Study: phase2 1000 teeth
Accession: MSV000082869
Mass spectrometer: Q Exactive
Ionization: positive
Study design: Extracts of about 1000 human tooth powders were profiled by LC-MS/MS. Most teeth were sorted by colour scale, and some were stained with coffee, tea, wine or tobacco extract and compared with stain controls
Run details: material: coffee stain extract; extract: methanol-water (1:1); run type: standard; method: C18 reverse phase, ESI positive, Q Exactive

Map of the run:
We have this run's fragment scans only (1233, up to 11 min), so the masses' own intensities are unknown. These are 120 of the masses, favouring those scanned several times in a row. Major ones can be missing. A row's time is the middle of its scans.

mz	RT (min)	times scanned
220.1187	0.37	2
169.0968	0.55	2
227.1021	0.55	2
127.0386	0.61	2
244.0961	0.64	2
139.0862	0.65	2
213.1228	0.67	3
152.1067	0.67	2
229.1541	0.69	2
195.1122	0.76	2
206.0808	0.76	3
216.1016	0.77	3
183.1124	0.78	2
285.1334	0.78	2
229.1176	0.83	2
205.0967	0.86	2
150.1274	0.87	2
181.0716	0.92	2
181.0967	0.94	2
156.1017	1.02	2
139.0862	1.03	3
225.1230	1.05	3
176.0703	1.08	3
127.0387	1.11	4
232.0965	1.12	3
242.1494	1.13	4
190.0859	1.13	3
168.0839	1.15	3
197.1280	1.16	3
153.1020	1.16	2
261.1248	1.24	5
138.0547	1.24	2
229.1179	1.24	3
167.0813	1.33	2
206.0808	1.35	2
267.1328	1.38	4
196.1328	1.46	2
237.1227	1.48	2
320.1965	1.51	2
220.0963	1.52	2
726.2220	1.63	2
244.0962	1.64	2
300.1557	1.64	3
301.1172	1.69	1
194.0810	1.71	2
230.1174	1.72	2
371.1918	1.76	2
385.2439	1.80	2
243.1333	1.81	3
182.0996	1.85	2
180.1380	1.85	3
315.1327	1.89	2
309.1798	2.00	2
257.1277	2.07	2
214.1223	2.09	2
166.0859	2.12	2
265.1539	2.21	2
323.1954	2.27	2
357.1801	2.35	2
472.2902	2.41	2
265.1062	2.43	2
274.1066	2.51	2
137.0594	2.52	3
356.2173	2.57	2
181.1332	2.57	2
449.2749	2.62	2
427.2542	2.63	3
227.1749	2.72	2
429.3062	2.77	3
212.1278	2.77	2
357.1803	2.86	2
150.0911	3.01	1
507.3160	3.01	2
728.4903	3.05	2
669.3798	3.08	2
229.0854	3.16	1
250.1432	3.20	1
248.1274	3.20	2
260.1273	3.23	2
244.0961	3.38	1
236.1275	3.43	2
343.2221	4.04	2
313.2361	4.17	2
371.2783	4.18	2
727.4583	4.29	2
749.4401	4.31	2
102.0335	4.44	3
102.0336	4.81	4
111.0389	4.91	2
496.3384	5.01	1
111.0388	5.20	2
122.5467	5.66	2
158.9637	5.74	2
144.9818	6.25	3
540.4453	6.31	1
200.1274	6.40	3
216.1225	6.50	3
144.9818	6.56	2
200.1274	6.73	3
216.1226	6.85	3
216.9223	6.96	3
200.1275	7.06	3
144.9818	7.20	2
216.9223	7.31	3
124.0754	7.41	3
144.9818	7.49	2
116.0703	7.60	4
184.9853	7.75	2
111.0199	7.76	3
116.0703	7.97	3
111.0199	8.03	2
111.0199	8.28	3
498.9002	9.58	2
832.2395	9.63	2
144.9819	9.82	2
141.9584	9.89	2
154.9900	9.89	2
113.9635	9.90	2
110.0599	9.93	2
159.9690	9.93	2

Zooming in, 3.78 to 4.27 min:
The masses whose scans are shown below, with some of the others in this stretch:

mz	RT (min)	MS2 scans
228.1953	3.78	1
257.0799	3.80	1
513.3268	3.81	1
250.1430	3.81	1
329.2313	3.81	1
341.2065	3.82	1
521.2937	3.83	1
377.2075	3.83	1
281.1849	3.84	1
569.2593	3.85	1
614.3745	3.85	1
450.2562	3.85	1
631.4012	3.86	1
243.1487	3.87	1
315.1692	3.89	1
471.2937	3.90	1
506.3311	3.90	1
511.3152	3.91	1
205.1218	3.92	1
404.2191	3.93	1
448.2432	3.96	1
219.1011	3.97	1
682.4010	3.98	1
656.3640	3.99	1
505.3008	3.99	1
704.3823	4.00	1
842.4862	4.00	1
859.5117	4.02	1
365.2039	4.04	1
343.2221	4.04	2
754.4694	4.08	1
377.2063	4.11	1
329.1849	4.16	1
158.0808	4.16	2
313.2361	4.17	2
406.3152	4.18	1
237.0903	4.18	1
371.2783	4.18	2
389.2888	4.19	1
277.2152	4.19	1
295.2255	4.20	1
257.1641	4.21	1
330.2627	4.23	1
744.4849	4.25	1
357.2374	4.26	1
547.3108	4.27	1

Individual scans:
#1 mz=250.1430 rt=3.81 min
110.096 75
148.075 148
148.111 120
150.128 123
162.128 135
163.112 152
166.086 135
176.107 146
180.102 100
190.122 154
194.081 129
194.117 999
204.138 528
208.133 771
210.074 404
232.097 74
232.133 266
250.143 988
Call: Ion formula C14H20NO3+; adduct and structure open.
Peak formulas, by exact mass:
250.143 C14H20NO3+ (precursor)
232.133 C14H18NO2+ (loss of H2O)
208.133 C12H18NO2+ (loss of C2H2O)
204.138 C13H18NO+ (loss of CH2O2)
194.117 C11H16NO2+ (loss of C3H4O)
194.081 C10H12NO3+ (loss of C4H8)
190.122 C12H16NO+ (loss of C2H4O2)
180.102 C10H14NO2+ (loss of C4H6O)
176.107 C11H14NO+ (loss of C3H6O2)
166.086 C9H12NO2+ (loss of C5H8O)
163.112 C11H15O+ (loss of C3H5NO2)
162.128 C11H16N+ (loss of C3H4O3)
150.128 C10H16N+ (loss of C4H4O3)
148.111 C10H14N+ (loss of C4H6O3)
148.075 C9H10NO+ (loss of C5H10O2)
110.096 C7H12N+ (loss of C7H8O3)

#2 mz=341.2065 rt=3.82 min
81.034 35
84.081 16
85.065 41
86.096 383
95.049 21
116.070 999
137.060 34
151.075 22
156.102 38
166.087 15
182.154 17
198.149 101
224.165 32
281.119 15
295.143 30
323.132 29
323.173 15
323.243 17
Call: C17H29N2O5+; most likely C17H28N2O5 as [M+H]+. No structure assigned. Likely class: Carboxylic acids and derivatives.
Possible structures for C17H28N2O5 [M+H]+ (probability):
CCC(C)C(=O)C(=O)NC(C(=O)N1CCCC1C(=O)O)C(C)CC (in silico) 0.08
CCC(C)C(NC(=O)C(=O)CC(C)C)C(=O)N1CCCC1C(=O)O (in silico) 0.03
not listed 0.89
Peak formulas, by exact mass:
198.149 C11H20NO2+ (loss of C6H9NO3)
116.070 C5H10NO2+
86.096 C5H12N+
85.065 C5H9O+

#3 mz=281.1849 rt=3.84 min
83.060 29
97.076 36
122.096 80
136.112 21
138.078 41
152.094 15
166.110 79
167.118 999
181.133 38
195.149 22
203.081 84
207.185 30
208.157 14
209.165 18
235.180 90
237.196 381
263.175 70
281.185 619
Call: Ion formula C15H25N2O3+; adduct and structure open.
Peak formulas, by exact mass:
281.185 C15H25N2O3+ (precursor)
263.175 C15H23N2O2+ (loss of H2O)
237.196 C14H25N2O+ (loss of CO2)
235.180 C14H23N2O+ (loss of CH2O2)
167.118 C9H15N2O+ (loss of C6H10O2)
122.096 C8H12N+ (loss of C7H13NO3)

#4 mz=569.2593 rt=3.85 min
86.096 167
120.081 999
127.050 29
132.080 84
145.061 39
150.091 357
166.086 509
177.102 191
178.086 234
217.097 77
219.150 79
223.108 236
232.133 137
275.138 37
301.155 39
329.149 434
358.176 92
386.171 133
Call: C29H37N4O8+; most likely C29H36N4O8 as [M+H]+. No structure assigned. Likely class: Carboxylic acids and derivatives.
Peak formulas, by exact mass:
386.171 C20H24N3O5+ (loss of C9H13NO3)
358.176 C19H24N3O4+
329.149 C18H21N2O4+
232.133 C14H18NO2+
223.108 C11H15N2O3+
219.150 C13H19N2O+
217.097 C12H13N2O2+
178.086 C10H12NO2+
177.102 C10H13N2O+
166.086 C9H12NO2+
150.091 C9H12NO+
132.080 C9H10N+
120.081 C8H10N+
86.096 C5H12N+

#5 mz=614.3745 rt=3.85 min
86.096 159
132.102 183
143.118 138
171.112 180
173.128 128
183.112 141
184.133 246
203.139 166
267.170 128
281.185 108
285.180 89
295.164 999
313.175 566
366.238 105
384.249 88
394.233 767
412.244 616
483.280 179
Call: C29H52N5O9+; most likely C29H51N5O9 as [M+H]+. No structure assigned.
Peak formulas, by exact mass:
483.280 C23H39N4O7+ (loss of C6H13NO2)
412.244 C20H34N3O6+
394.233 C20H32N3O5+
384.249 C19H34N3O5+
366.238 C19H32N3O4+
313.175 C15H25N2O5+
295.164 C15H23N2O4+
285.180 C14H25N2O4+
281.185 C15H25N2O3+
267.170 C14H23N2O3+
203.139 C9H19N2O3+
184.133 C10H18NO2+
183.112 C9H15N2O2+
173.128 C8H17N2O2+
171.112 C8H15N2O2+
143.118 C7H15N2O+
132.102 C6H14NO2+
86.096 C5H12N+

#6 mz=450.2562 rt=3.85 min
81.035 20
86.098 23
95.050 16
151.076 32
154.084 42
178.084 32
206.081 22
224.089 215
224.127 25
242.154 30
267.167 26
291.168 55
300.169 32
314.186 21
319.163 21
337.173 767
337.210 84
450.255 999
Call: C21H37N3NaO6+; most likely C21H37N3O6 as [M+Na]+. No structure assigned.
Peak formulas, by exact mass:
450.255 C21H37N3NaO6+ (precursor)
337.210 C16H30N2NaO4+ (loss of C5H7NO2)
337.173 C15H26N2NaO5+ (loss of C6H11NO)
224.089 C9H15NNaO4+
178.084 C8H13NNaO2+
154.084 C6H13NNaO2+
151.076 C9H11O2+

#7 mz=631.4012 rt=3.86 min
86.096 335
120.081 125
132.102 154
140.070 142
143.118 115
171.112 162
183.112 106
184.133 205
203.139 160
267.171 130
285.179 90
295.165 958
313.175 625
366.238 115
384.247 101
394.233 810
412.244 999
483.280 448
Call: Elutes with scan 5, and the two masses fit one molecule, C29H51N5O9, as [M+H]+ there and [M+NH4]+ here. So this ion is probably C29H55N6O9+.
Peak formulas, by exact mass:
483.280 C23H39N4O7+ (loss of C6H16N2O2)
412.244 C20H34N3O6+
394.233 C20H32N3O5+
384.247 C19H34N3O5+
366.238 C19H32N3O4+
313.175 C15H25N2O5+
295.165 C15H23N2O4+
285.179 C14H25N2O4+
267.171 C14H23N2O3+
203.139 C9H19N2O3+
184.133 C10H18NO2+
183.112 C9H15N2O2+
171.112 C8H15N2O2+
143.118 C7H15N2O+
140.070 C7H10NO2+
132.102 C6H14NO2+
120.081 C8H10N+
86.096 C5H12N+

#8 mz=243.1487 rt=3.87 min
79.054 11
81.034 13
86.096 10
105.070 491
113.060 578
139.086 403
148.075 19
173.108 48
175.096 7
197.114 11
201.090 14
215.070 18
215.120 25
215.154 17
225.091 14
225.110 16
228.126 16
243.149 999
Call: Ion formula C15H19N2O+; adduct and structure open.
Peak formulas, by exact mass:
243.149 C15H19N2O+ (precursor)
173.108 C11H13N2+ (loss of C4H6O)
139.086 C7H11N2O+ (loss of C8H8)
105.070 C8H9+ (loss of C7H10N2O)

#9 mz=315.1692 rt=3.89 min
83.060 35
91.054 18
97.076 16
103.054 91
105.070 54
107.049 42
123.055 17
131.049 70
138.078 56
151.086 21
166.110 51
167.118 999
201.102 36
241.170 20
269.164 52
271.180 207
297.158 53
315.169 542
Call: Ion formula probably C18H23N2O3+.
Peak formulas, by exact mass:
315.169 C18H23N2O3+ (precursor)
297.158 C18H21N2O2+ (loss of H2O)
271.180 C17H23N2O+ (loss of CO2)
269.164 C17H21N2O+ (loss of CH2O2)
167.118 C9H15N2O+ (loss of C9H8O2)
131.049 C9H7O+ (loss of C9H16N2O2)
107.049 C7H7O+
105.070 C8H9+
103.054 C8H7+

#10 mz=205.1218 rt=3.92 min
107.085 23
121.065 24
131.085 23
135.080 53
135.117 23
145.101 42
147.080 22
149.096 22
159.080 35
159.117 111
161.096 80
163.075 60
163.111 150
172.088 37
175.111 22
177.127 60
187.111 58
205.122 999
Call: Ion formula C13H17O2+; adduct and structure open.
Peak formulas, by exact mass:
205.122 C13H17O2+ (precursor)
187.111 C13H15O+ (loss of H2O)
177.127 C12H17O+ (loss of CO)
175.111 C12H15O+ (loss of CH2O)
172.088 C12H12O+•
163.111 C11H15O+ (loss of C2H2O)
163.075 C10H11O2+ (loss of C3H6)
161.096 C11H13O+ (loss of C2H4O)
159.117 C12H15+ (loss of CH2O2)
159.080 C11H11O+ (loss of C2H6O)
149.096 C10H13O+ (loss of C3H4O)
147.080 C10H11O+ (loss of C3H6O)
145.101 C11H13+ (loss of C2H4O2)
135.117 C10H15+ (loss of C3H2O2)
135.080 C9H11O+ (loss of C4H6O)
131.085 C10H11+ (loss of C3H6O2)
121.065 C8H9O+ (loss of C5H8O)
107.085 C8H11+ (loss of C5H6O2)

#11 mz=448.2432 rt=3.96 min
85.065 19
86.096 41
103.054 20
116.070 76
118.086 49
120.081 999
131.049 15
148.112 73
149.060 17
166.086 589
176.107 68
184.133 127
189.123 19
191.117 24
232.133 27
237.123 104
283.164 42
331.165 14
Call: C23H34N3O6+; most likely C23H33N3O6 as [M+H]+. No structure assigned. Likely class: Carboxylic acids and derivatives.
Peak formulas, by exact mass:
283.164 C14H23N2O4+ (loss of C9H11NO2)
237.123 C12H17N2O3+
184.133 C10H18NO2+
176.107 C11H14NO+
166.086 C9H12NO2+
148.112 C10H14N+
120.081 C8H10N+
118.086 C5H12NO2+
116.070 C5H10NO2+
86.096 C5H12N+

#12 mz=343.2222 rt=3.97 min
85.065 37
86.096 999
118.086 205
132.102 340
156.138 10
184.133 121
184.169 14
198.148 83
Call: C17H31N2O5+; most likely C17H30N2O5 as [M+H]+. No structure assigned. Likely class: Carboxylic acids and derivatives.
Possible structures for C17H30N2O5 [M+H]+ (probability):
CC(C)CC(=O)C(=O)NC(CC(C)C)C(=O)NC(C(=O)O)C(C)C (in silico) 0.07
CCC(C)C(=O)C(=O)NC(CC(C)C)C(=O)NC(C(=O)O)C(C)C (in silico) 0.03
not listed 0.90
Peak formulas, by exact mass:
198.148 C11H20NO2+ (loss of C6H11NO3)
184.133 C10H18NO2+ (loss of C7H13NO3)
132.102 C6H14NO2+
118.086 C5H12NO2+
86.096 C5H12N+

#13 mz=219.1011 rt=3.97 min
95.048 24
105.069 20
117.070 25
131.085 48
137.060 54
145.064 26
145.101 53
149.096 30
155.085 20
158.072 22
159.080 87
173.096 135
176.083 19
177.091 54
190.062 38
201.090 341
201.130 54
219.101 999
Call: C13H15O3+; most likely C13H14O3 as [M+H]+. No structure assigned.
Peak formulas, by exact mass:
219.101 C13H15O3+ (precursor)
201.090 C13H13O2+ (loss of H2O)
190.062 C11H10O3+•
177.091 C11H13O2+ (loss of C2H2O)
173.096 C12H13O+ (loss of CH2O2)
159.080 C11H11O+ (loss of C2H4O2)
155.085 C12H11+ (loss of CH2O2 + H2O)
149.096 C10H13O+ (loss of C3H2O2)
145.101 C11H13+ (loss of C2H2O3)
145.064 C10H9O+ (loss of C3H6O2)
137.060 C8H9O2+ (loss of C5H6O)
131.085 C10H11+ (loss of C3H4O3)
117.070 C9H9+ (loss of C4H6O3)

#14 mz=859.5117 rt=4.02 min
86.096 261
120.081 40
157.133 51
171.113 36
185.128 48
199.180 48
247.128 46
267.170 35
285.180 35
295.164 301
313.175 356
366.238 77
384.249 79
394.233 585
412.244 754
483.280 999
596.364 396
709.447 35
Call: By mass alone: 157.133 C8H17N2O+, 86.096 C5H12N+.

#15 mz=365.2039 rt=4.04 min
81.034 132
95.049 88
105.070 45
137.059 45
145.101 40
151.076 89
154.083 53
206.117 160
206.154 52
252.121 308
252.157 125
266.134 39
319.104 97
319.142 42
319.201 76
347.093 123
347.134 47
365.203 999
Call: Appears at about the same time as scan 12, and the two masses fit one molecule, C17H30N2O5, as [M+H]+ there and [M+Na]+ here. The ion is then C17H30N2NaO5+.
Peak formulas, by exact mass:
365.203 C17H30N2NaO5+ (precursor)
252.157 C12H23NNaO3+ (loss of C5H7NO2)
206.154 C13H20NO+ (loss of C4H10NNaO4)
206.117 C12H16NO2+
154.083 C6H13NNaO2+
151.076 C9H11O2+
145.101 C11H13+
137.059 C8H9O2+
105.070 C8H9+
95.049 C6H7O+
81.034 C5H5O+

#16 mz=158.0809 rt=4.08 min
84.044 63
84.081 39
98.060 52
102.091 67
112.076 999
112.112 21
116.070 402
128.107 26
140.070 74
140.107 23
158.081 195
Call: [M+H]+ of C7H11NO3: N-acetylproline, CC(=O)N1CCCC1C(=O)O. Likely class: Carboxylic acids and derivatives.
Possible structures for C7H11NO3 [M+H]+ (probability):
N-acetylproline, CC(=O)N1CCCC1C(=O)O 0.91
not listed 0.09
Peak formulas, by exact mass:
158.081 C7H12NO3+ (precursor)
140.070 C7H10NO2+ (loss of H2O)
116.070 C5H10NO2+ (loss of C2H2O)
112.076 C6H10NO+ (loss of CH2O2)
102.091 C5H12NO+ (loss of C2O2)
98.060 C5H8NO+ (loss of C2H4O2)
84.044 C4H6NO+ (loss of C3H6O2)

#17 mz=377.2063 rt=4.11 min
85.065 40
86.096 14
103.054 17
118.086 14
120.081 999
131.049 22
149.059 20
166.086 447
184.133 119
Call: C20H29N2O5+; most likely C20H28N2O5 as [M+H]+. No structure assigned. Likely class: Carboxylic acids and derivatives.
Peak formulas, by exact mass:
184.133 C10H18NO2+ (loss of C10H11NO3)
166.086 C9H12NO2+
120.081 C8H10N+

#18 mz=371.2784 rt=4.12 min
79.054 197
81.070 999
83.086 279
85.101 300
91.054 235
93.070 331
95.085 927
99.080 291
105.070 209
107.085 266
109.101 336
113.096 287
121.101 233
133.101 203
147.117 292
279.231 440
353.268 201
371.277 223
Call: Ion formula C21H39O5+; adduct and structure open.
Peak formulas, by exact mass:
371.277 C21H39O5+ (precursor)
353.268 C21H37O4+ (loss of H2O)
279.231 C18H31O2+ (loss of C3H8O3)
147.117 C11H15+
133.101 C10H13+
121.101 C9H13+
113.096 C7H13O+
109.101 C8H13+
107.085 C8H11+
105.070 C8H9+
99.080 C6H11O+
95.085 C7H11+
93.070 C7H9+
91.054 C7H7+
85.101 C6H13+
83.086 C6H11+
81.070 C6H9+
79.054 C6H7+

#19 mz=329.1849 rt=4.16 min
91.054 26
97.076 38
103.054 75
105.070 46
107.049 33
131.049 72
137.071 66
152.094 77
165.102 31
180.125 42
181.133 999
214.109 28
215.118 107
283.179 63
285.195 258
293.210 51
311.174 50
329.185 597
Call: Ion formula probably C19H25N2O3+.
Peak formulas, by exact mass:
329.185 C19H25N2O3+ (precursor)
311.174 C19H23N2O2+ (loss of H2O)
285.195 C18H25N2O+ (loss of CO2)
283.179 C18H23N2O+ (loss of CH2O2)
215.118 C13H15N2O+ (loss of C6H10O2)
181.133 C10H17N2O+ (loss of C9H8O2)
137.071 C7H9N2O+ (loss of C12H16O2)
131.049 C9H7O+ (loss of C10H18N2O2)
105.070 C8H9+
103.054 C8H7+

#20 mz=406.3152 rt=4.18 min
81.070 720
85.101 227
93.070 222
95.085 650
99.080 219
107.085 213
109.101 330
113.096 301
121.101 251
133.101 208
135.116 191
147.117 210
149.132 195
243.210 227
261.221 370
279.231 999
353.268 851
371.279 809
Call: C21H44NO6+; most likely C21H40O6 as [M+NH4]+. No structure assigned. Likely class: Fatty Acyls.
Peak formulas, by exact mass:
371.279 C21H39O5+ (loss of H2O + NH3)
353.268 C21H37O4+ (loss of 2 H2O + NH3)
279.231 C18H31O2+
261.221 C18H29O+
243.210 C18H27+
149.132 C11H17+
147.117 C11H15+
135.116 C10H15+
133.101 C10H13+
121.101 C9H13+
113.096 C7H13O+
109.101 C8H13+
107.085 C8H11+
99.080 C6H11O+
95.085 C7H11+
93.070 C7H9+
85.101 C6H13+
81.070 C6H9+

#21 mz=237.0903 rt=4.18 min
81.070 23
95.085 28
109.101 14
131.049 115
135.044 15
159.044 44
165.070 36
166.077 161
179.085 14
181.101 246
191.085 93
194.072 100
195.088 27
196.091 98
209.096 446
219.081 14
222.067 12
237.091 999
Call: Ion formula C16H13O2+; adduct and structure open.
Peak formulas, by exact mass:
237.091 C16H13O2+ (precursor)
209.096 C15H13O+ (loss of CO)
194.072 C14H10O+•
191.085 C15H11+ (loss of CH2O2)
181.101 C14H13+ (loss of C2O2)
166.077 C13H10+•
165.070 C13H9+ (loss of C3H4O2)
159.044 C10H7O2+ (loss of C6H6)
131.049 C9H7O+ (loss of C7H6O)

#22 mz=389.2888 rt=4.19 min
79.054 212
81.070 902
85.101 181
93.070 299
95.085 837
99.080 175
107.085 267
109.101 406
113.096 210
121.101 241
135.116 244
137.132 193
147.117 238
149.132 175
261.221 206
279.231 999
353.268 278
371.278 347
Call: Appears at about the same time as scan 20, and the two masses fit one molecule, C21H40O6, as [M+NH4]+ there and [M+H]+ here. That would make the ion C21H41O6+.
Peak formulas, by exact mass:
371.278 C21H39O5+ (loss of H2O)
279.231 C18H31O2+
149.132 C11H17+
147.117 C11H15+
137.132 C10H17+
135.116 C10H15+
121.101 C9H13+
109.101 C8H13+
107.085 C8H11+
99.080 C6H11O+
95.085 C7H11+
93.070 C7H9+
85.101 C6H13+
81.070 C6H9+
79.054 C6H7+

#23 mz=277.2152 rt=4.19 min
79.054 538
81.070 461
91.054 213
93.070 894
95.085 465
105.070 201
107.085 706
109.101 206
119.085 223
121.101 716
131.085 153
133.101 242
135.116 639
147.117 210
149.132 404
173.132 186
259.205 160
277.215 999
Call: Ion formula C18H29O2+; adduct and structure open.
Peak formulas, by exact mass:
277.215 C18H29O2+ (precursor)
259.205 C18H27O+ (loss of H2O)
173.132 C13H17+ (loss of C5H12O2)
149.132 C11H17+ (loss of C7H12O2)
147.117 C11H15+ (loss of C7H14O2)
135.116 C10H15+ (loss of C8H14O2)
133.101 C10H13+ (loss of C8H16O2)
131.085 C10H11+ (loss of C8H18O2)
121.101 C9H13+ (loss of C9H16O2)
119.085 C9H11+ (loss of C9H18O2)
109.101 C8H13+ (loss of C10H16O2)
107.085 C8H11+ (loss of C10H18O2)
105.070 C8H9+ (loss of C10H20O2)
95.085 C7H11+ (loss of C11H18O2)
93.070 C7H9+ (loss of C11H20O2)
91.054 C7H7+ (loss of C11H22O2)
81.070 C6H9+ (loss of C12H20O2)
79.054 C6H7+ (loss of C12H22O2)

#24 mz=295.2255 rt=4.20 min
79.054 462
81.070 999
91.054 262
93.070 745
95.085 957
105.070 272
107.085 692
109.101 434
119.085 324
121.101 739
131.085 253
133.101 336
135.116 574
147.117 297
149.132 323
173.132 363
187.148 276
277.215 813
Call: Ion formula C18H31O3+; adduct and structure open.
Peak formulas, by exact mass:
277.215 C18H29O2+ (loss of H2O)
149.132 C11H17+ (loss of C7H14O3)
147.117 C11H15+ (loss of C7H16O3)
135.116 C10H15+ (loss of C8H16O3)
133.101 C10H13+ (loss of C8H18O3)
131.085 C10H11+
121.101 C9H13+ (loss of C9H18O3)
119.085 C9H11+ (loss of C9H20O3)
109.101 C8H13+ (loss of C10H18O3)
107.085 C8H11+ (loss of C10H20O3)
105.070 C8H9+ (loss of C10H22O3)
95.085 C7H11+
93.070 C7H9+
91.054 C7H7+
81.070 C6H9+
79.054 C6H7+

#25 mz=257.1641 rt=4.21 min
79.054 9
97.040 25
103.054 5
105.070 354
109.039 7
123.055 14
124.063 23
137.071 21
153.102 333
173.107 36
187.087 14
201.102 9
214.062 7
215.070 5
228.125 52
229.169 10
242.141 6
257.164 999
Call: C16H21N2O+; most likely C16H20N2O as [M+H]+. No structure assigned.
Peak formulas, by exact mass:
257.164 C16H21N2O+ (precursor)
228.125 C14H16N2O+•
173.107 C11H13N2+ (loss of C5H8O)
153.102 C8H13N2O+ (loss of C8H8)
137.071 C7H9N2O+ (loss of C9H12)
105.070 C8H9+ (loss of C8H12N2O)
97.040 C4H5N2O+ (loss of C12H16)

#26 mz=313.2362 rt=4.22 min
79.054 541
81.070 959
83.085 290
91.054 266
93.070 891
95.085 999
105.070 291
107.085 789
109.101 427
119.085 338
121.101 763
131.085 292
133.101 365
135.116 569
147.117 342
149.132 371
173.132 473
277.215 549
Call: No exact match. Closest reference: 8-hydroxy-8-(3-octyloxiran-2-yl)octanoic acid, CCCCCCCCC1OC1C(O)CCCCCCC(=O)O ([M+H]+ 315.2530), shifted by -2.0157 (-H2). Likely C18H32O4, observed as [M+H]+. Reads as two fewer hydrogens (one more ring or double bond). The scaffold is a hypothesis.
Peak formulas, by exact mass:
277.215 C18H29O2+ (loss of 2 H2O)
149.132 C11H17+ (loss of C7H16O4)
147.117 C11H15+
135.116 C10H15+ (loss of C8H18O4)
133.101 C10H13+
131.085 C10H11+
121.101 C9H13+ (loss of C9H20O4)
119.085 C9H11+
109.101 C8H13+
107.085 C8H11+
105.070 C8H9+
95.085 C7H11+
93.070 C7H9+
91.054 C7H7+
83.085 C6H11+
81.070 C6H9+
79.054 C6H7+

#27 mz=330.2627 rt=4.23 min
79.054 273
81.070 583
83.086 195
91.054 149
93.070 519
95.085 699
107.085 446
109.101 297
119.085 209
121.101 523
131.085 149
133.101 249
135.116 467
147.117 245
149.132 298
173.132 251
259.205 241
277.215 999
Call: Comes out with scan 26, and the two masses fit one molecule, C18H32O4, as [M+H]+ there and [M+NH4]+ here. The ion is then C18H36NO4+.
Peak formulas, by exact mass:
277.215 C18H29O2+ (loss of 2 H2O + NH3)
259.205 C18H27O+
173.132 C13H17+
149.132 C11H17+
147.117 C11H15+
135.116 C10H15+
133.101 C10H13+
131.085 C10H11+
121.101 C9H13+
119.085 C9H11+
109.101 C8H13+
107.085 C8H11+
95.085 C7H11+
93.070 C7H9+
91.054 C7H7+
83.086 C6H11+
81.070 C6H9+
79.054 C6H7+

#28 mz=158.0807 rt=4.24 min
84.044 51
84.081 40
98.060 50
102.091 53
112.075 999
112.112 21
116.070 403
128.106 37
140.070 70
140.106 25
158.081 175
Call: [M+H]+ of C7H11NO3: N-acetylproline, CC(=O)N1CCCC1C(=O)O. Likely class: Carboxylic acids and derivatives.
Possible structures for C7H11NO3 [M+H]+ (probability):
N-acetylproline, CC(=O)N1CCCC1C(=O)O 0.91
not listed 0.09
Peak formulas, by exact mass:
158.081 C7H12NO3+ (precursor)
140.070 C7H10NO2+ (loss of H2O)
116.070 C5H10NO2+ (loss of C2H2O)
112.075 C6H10NO+ (loss of CH2O2)
102.091 C5H12NO+ (loss of C2O2)
98.060 C5H8NO+ (loss of C2H4O2)
84.044 C4H6NO+ (loss of C3H6O2)

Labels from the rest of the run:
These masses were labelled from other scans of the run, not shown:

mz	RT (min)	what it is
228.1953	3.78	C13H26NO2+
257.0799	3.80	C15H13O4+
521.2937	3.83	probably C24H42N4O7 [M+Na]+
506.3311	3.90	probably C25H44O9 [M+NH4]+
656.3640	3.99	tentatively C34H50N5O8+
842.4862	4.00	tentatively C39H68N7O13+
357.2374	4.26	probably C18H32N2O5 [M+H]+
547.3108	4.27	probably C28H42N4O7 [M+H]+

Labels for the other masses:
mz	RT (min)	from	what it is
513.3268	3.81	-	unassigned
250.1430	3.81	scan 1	C14H20NO3+
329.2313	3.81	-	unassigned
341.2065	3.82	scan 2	probably C17H28N2O5 [M+H]+
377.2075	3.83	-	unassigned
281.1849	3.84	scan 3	C15H25N2O3+
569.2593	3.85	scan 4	probably C29H36N4O8 [M+H]+
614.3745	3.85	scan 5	probably C29H51N5O9 [M+H]+
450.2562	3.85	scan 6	probably C21H37N3O6 [M+Na]+
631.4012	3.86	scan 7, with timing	probably [M+NH4]+ of the molecule that gives 614.3745 (C29H51N5O9)
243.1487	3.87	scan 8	C15H19N2O+
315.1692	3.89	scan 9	tentatively C18H23N2O3+
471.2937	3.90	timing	probably [M+H-H2O]+ of the molecule that gives 506.3311 (C25H44O9)
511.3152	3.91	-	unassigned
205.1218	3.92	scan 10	C13H17O2+
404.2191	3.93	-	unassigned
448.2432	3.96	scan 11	probably C23H33N3O6 [M+H]+
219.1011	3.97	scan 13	probably C13H14O3 [M+H]+
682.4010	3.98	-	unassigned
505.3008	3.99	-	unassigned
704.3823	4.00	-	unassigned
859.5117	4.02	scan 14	unassigned
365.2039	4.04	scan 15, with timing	probably [M+Na]+ of the molecule that gives 343.2221 (C17H30N2O5)
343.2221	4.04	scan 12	probably C17H30N2O5 [M+H]+
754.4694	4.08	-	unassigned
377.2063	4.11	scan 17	probably C20H28N2O5 [M+H]+
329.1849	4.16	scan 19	tentatively C19H25N2O3+
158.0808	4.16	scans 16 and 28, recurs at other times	N-acetylproline, C7H11NO3 [M+H]+ (perhaps background, or a peak's tail)
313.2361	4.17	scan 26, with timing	probably [M+H]+ of the molecule that gives 330.2627 (C18H32O4)
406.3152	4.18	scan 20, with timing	probably [M+NH4]+ of the molecule that gives 389.2888 (C21H40O6)
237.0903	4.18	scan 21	C16H13O2+
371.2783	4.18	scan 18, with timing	probably [M+H-H2O]+ of the molecule that gives 389.2888 (C21H40O6)
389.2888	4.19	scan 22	probably C21H40O6 [M+H]+
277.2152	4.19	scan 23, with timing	probably [M+H-2H2O]+ of the molecule that gives 330.2627 (C18H32O4)
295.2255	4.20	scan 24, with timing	probably [M+H-H2O]+ of the molecule that gives 330.2627 (C18H32O4)
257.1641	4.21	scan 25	probably C16H20N2O [M+H]+
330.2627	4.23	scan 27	probably C18H32O4 [M+NH4]+
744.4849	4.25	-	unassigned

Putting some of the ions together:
- At 3.85 min, 2 masses probably come from one molecule, C29H51N5O9: 614.3745 [M+H]+ and 631.4012 [M+NH4]+.
- At 3.90 min, 2 masses probably come from one molecule, C25H44O9: 506.3311 [M+NH4]+ and 471.2937 [M+H-H2O]+.
- At 4.04 min, 2 masses probably come from one molecule, C17H30N2O5: 343.2221 [M+H]+ and 365.2039 [M+Na]+.
- At 4.19 min, 3 masses probably come from one molecule, C21H40O6: 389.2888 [M+H]+, 406.3152 [M+NH4]+ and 371.2783 [M+H-H2O]+.
- At 4.23 min, 4 masses probably come from one molecule, C18H32O4: 330.2627 [M+NH4]+, 313.2361 [M+H]+, 295.2255 [M+H-H2O]+ and 277.2152 [M+H-2H2O]+.